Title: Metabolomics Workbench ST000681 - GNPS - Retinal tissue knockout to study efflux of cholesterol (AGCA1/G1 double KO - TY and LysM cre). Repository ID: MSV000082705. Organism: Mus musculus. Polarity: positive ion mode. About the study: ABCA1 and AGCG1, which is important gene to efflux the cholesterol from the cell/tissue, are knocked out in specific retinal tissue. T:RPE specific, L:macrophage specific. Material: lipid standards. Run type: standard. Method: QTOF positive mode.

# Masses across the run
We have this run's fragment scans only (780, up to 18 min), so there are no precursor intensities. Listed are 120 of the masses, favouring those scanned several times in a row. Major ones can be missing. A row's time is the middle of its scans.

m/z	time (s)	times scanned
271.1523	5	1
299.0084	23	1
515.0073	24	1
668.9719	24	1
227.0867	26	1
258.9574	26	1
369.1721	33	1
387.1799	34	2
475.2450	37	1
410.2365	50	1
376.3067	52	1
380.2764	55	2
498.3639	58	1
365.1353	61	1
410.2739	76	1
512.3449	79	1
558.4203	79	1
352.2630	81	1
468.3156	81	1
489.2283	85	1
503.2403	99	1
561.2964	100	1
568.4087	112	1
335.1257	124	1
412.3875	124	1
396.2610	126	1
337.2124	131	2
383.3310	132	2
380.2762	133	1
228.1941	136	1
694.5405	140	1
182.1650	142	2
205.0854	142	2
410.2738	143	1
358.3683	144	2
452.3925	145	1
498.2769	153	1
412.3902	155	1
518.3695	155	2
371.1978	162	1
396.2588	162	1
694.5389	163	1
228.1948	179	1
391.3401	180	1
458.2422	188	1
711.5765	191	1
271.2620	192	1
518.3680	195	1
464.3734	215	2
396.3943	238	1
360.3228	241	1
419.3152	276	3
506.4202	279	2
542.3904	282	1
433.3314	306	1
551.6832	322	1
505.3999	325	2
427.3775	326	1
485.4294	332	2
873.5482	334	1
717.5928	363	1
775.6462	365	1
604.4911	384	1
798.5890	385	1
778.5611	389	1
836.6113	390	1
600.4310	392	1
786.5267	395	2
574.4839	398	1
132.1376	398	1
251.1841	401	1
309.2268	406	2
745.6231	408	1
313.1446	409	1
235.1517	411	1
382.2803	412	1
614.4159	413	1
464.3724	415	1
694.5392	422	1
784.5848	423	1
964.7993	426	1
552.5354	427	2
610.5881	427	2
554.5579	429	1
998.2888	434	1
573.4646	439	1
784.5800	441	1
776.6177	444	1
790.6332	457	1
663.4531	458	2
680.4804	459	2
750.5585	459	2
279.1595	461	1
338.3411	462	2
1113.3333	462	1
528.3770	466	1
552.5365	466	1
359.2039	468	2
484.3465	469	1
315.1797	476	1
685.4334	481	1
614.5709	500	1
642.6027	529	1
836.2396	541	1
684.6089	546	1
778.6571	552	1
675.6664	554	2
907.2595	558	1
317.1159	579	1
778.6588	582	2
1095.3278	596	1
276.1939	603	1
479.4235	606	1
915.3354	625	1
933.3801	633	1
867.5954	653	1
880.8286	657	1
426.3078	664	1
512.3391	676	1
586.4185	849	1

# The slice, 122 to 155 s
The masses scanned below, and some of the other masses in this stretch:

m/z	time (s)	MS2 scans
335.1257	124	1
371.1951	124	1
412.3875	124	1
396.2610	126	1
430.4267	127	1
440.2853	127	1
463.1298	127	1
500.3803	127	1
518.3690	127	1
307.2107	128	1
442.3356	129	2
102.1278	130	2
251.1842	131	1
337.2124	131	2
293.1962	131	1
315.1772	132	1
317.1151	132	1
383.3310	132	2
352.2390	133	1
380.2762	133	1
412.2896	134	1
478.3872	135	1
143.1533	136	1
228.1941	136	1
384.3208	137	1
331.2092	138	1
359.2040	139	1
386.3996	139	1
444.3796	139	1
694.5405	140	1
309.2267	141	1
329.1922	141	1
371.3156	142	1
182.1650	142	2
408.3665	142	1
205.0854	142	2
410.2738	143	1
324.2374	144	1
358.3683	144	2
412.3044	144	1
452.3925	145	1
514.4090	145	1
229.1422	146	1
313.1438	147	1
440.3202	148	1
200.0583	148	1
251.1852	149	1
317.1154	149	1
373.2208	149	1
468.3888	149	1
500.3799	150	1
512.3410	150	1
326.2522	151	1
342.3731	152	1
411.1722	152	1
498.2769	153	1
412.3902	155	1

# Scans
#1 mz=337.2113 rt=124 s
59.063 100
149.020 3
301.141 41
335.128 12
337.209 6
Reads as metal adduct ion. Estimated probability 0.54.

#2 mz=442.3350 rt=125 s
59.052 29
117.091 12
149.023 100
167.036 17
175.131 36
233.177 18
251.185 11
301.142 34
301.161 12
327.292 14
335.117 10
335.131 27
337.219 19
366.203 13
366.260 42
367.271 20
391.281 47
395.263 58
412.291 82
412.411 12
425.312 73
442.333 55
Ion formula probably C25H48NO3S+.

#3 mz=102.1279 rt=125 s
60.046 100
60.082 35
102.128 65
Ion formula probably C6H16N+. Some main peaks are unassigned, so the spectrum may be mixed.

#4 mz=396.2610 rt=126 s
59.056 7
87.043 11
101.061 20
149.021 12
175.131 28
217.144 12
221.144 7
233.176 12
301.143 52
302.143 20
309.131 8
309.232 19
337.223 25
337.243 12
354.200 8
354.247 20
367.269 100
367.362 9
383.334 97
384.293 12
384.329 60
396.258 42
Neutral losses: C2H2O to 354.247. Small ions: 101.061 C5H9O2+, 87.043 C4H7O2+. Formula: undetermined. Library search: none.

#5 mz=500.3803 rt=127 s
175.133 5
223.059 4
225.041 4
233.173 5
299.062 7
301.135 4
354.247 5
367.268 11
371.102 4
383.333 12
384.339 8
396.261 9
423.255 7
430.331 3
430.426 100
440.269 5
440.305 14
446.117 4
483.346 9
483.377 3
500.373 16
Ion formula probably C24H54NO9+. The call may need more than this one scan. Some main peaks are unassigned, so the spectrum may be mixed.

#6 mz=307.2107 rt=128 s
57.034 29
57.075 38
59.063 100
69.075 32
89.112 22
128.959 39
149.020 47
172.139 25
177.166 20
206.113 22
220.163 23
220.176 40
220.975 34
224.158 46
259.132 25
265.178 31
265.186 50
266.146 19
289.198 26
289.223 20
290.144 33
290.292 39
Neutral losses: H2O to 289.198. Small ions: 57.034 C3H5O+. Formula: undetermined. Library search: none.

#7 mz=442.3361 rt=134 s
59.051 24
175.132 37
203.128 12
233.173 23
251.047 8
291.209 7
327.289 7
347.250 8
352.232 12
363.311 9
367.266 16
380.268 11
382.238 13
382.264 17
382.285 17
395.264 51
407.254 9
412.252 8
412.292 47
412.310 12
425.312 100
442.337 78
Formula: undetermined. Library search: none.

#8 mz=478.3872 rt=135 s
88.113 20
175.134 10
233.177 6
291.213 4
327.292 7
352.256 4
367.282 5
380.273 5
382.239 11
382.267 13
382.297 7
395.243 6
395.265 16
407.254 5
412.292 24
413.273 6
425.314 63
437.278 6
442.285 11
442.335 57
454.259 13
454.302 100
Ion formula probably C29H52NO4+. This scan alone may not settle the call. Some main peaks are unassigned, so the spectrum may be mixed.

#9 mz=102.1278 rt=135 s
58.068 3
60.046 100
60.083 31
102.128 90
Ion formula probably C6H16N+. Some main peaks are unassigned, so the spectrum may be mixed.

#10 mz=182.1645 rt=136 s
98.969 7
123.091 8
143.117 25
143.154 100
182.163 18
Small ions: 123.091 C7H11N2+. Ranked ion formulas (unconfirmed): C10H20N3+ 0.26. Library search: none.

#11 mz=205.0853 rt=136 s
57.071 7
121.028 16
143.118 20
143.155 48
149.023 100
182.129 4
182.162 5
[M+H-H2O]+ of C12H14O4; probably Monobutyl phthalate, CCCCOC(=O)c1ccccc1C(=O)O or a near isomer. Estimated probability 0.75. Class: Benzene and substituted derivatives.
Assigned peaks:
149.023: C8H5O3+
121.028: C7H5O2+
57.071: C4H9+
Structure candidates for C12H14O4 [M+H-H2O]+, most likely first:
45% Monobutyl phthalate, CCCCOC(=O)c1ccccc1C(=O)O
55% other

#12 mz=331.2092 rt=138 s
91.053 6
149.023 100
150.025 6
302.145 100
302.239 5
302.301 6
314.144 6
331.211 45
Ion formula probably C15H32NaO6+. This ion alone may not settle the call.

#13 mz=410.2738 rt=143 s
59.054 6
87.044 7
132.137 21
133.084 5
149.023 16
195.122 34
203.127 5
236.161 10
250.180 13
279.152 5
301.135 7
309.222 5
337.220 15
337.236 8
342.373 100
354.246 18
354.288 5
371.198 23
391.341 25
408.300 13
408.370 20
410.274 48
Small ions: 132.137 C7H18NO+, 87.044 C4H7O2+. Formula: undetermined. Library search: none.

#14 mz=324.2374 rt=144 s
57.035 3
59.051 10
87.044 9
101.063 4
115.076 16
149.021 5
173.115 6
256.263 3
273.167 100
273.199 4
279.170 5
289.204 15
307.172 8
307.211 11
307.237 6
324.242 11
Neutral losses: NH3 to 307.211. Small ions: 87.044 C4H7O2+. Ranked ion formulas (unconfirmed): C15H34NO6+ 0.08. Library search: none.

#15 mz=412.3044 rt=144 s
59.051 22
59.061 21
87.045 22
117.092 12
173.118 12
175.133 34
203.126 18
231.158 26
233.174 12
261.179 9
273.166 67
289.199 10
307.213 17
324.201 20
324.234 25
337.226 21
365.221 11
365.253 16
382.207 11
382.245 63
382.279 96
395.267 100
Small ions: 117.092 C6H13O2+, 87.045 C4H7O2+, 59.061 C2H7N2+. Formula: undetermined. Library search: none.

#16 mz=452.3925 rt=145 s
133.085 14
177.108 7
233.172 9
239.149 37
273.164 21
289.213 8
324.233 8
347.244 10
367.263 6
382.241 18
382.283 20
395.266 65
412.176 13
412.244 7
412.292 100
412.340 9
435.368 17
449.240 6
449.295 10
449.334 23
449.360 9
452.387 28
Ion formula probably C24H54NO6+. This scan alone may not settle the call. Some main peaks are unassigned, so the spectrum may be mixed.

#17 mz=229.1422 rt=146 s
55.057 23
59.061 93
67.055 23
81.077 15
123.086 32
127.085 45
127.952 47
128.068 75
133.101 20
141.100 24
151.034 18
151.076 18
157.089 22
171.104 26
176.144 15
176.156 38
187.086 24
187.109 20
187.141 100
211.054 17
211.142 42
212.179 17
Small ions: 67.055 C5H7+, 59.061 C2H7N2+. Formula: undetermined. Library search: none.

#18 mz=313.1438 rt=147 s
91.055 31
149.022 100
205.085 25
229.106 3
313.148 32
[M+H]+ of C19H20O4; probably Benzyl butyl phthalate, CCCCOC(=O)c1ccccc1C(=O)OCc1ccccc1 or a near isomer. Estimated probability 0.81. Class: Benzene and substituted derivatives.
Assigned peaks:
205.085: C12H13O3+
149.022: C8H5O3+
91.055: C7H7+
Structure candidates for C19H20O4 [M+H]+, most likely first:
45% Benzyl butyl phthalate, CCCCOC(=O)c1ccccc1C(=O)OCc1ccccc1
55% other

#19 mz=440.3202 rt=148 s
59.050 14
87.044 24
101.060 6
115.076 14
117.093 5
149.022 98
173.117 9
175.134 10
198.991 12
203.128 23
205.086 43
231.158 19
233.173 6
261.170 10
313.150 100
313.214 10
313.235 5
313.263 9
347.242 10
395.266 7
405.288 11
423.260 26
Small ions: 87.044 C4H7O2+, 59.050 C3H7O+. Formula: undetermined. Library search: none.

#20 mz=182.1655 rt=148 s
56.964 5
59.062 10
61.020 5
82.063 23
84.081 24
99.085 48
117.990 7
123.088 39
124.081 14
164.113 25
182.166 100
Ion formula probably C10H20N3+. This scan alone may not settle the call. Some main peaks are unassigned, so the spectrum may be mixed.

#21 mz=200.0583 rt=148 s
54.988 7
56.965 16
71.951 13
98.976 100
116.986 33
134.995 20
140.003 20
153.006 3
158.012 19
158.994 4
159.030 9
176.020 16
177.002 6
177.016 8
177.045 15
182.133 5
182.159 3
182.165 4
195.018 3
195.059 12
Reads as calcium adduct ion (CaC7H14NO3+). Estimated probability 0.80.

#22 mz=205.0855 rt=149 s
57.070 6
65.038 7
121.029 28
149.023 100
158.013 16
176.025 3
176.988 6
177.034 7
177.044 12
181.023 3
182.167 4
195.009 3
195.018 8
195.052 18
Composition C12H13O3+; not identified further. Estimated probability 0.99. Class: Benzene and substituted derivatives.
Assigned peaks:
149.023: C8H5O3+
121.029: C7H5O2+
65.038: C5H5+
57.070: C4H9+
Structure candidates for C12H14O4 [M+H-H2O]+, most likely first:
29% Monobutyl phthalate, CCCCOC(=O)c1ccccc1C(=O)O
71% other

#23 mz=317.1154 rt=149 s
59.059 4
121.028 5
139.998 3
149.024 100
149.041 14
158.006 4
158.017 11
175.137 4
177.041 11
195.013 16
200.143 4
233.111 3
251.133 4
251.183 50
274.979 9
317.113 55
Ion formula probably C16H22KO4+. This ion alone may not settle the call.

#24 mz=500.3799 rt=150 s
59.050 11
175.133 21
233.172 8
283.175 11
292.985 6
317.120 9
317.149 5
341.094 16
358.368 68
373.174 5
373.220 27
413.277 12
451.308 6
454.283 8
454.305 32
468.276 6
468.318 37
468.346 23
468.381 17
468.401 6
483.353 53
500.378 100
Ion formula probably C24H54NO9+. The call may need more than this one scan.

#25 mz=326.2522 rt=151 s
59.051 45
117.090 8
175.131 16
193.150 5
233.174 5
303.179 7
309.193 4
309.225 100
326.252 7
Ion formula probably C15H36NO6+. This scan alone may not settle the call. Estimated probability 0.71.
Assigned peaks:
326.252: C15H36NO6+ (precursor)
309.225: C15H33O6+
233.174: C12H25O4+
117.090: C6H13O2+
Structure candidates for C15H32O6 [M+NH4]+, most likely first:
8% PPG (5), CC(O)COC(C)COC(C)COC(C)COC(C)CO
8% OCCCOCCCOCCCOCCCOCCCO
84% other

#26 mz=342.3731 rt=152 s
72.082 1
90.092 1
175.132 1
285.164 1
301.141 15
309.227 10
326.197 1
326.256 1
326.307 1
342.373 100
Small ions: 90.092 C4H12NO+, 72.082 C4H10N+. Formula: undetermined. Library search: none.

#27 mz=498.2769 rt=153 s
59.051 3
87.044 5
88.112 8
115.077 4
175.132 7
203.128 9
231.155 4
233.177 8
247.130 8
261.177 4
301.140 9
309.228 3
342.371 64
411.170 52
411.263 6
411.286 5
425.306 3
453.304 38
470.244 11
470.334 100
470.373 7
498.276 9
Neutral losses: C2H4 to 470.244. Small ions: 88.112 C5H14N+. Formula: undetermined. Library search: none.

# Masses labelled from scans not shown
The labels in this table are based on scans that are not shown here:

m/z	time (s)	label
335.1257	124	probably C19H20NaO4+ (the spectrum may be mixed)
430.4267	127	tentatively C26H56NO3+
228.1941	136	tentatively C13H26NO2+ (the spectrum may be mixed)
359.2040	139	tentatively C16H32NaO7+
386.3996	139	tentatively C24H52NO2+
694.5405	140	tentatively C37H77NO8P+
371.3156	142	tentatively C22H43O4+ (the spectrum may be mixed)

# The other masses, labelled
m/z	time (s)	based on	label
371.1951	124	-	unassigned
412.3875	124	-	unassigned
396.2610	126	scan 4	unassigned
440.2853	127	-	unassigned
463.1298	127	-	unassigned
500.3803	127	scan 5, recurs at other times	tentatively C24H54NO9+ (the spectrum may be mixed) (perhaps background, or a peak's tail)
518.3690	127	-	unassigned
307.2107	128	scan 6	unassigned
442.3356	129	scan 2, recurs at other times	tentatively C25H48NO3S+ (perhaps background, or a peak's tail)
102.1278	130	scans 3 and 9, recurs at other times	tentatively C6H16N+ (the spectrum may be mixed) (perhaps background, or a peak's tail)
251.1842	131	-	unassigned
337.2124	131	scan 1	probably a metal adduct ion
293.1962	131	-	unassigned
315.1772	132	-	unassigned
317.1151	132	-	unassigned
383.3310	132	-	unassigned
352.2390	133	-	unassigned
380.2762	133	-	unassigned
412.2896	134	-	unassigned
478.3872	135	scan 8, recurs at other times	tentatively C29H52NO4+ (the spectrum may be mixed) (perhaps background, or a peak's tail)
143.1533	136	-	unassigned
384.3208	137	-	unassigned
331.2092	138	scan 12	tentatively C15H32NaO6+
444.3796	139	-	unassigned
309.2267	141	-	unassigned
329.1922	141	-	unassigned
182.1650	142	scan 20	tentatively C10H20N3+ (the spectrum may be mixed)
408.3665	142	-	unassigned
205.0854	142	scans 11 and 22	likely Monobutyl phthalate or an isomer, C12H14O4 [M+H-H2O]+, usually a lab contaminant
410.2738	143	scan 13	unassigned
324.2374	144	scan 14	unassigned
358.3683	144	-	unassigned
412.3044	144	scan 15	unassigned
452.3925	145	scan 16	tentatively C24H54NO6+ (the spectrum may be mixed)
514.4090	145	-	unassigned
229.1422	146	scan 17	unassigned
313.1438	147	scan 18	likely Benzyl butyl phthalate or an isomer, C19H20O4 [M+H]+, usually a lab contaminant
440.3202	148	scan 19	unassigned
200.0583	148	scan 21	probably a calcium adduct ion
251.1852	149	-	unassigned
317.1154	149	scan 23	tentatively C16H22KO4+
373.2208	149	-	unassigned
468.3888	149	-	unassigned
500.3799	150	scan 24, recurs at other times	tentatively C24H54NO9+ (perhaps background, or a peak's tail)
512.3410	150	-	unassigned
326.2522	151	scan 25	tentatively C15H36NO6+
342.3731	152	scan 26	unassigned
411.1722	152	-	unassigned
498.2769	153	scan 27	unassigned
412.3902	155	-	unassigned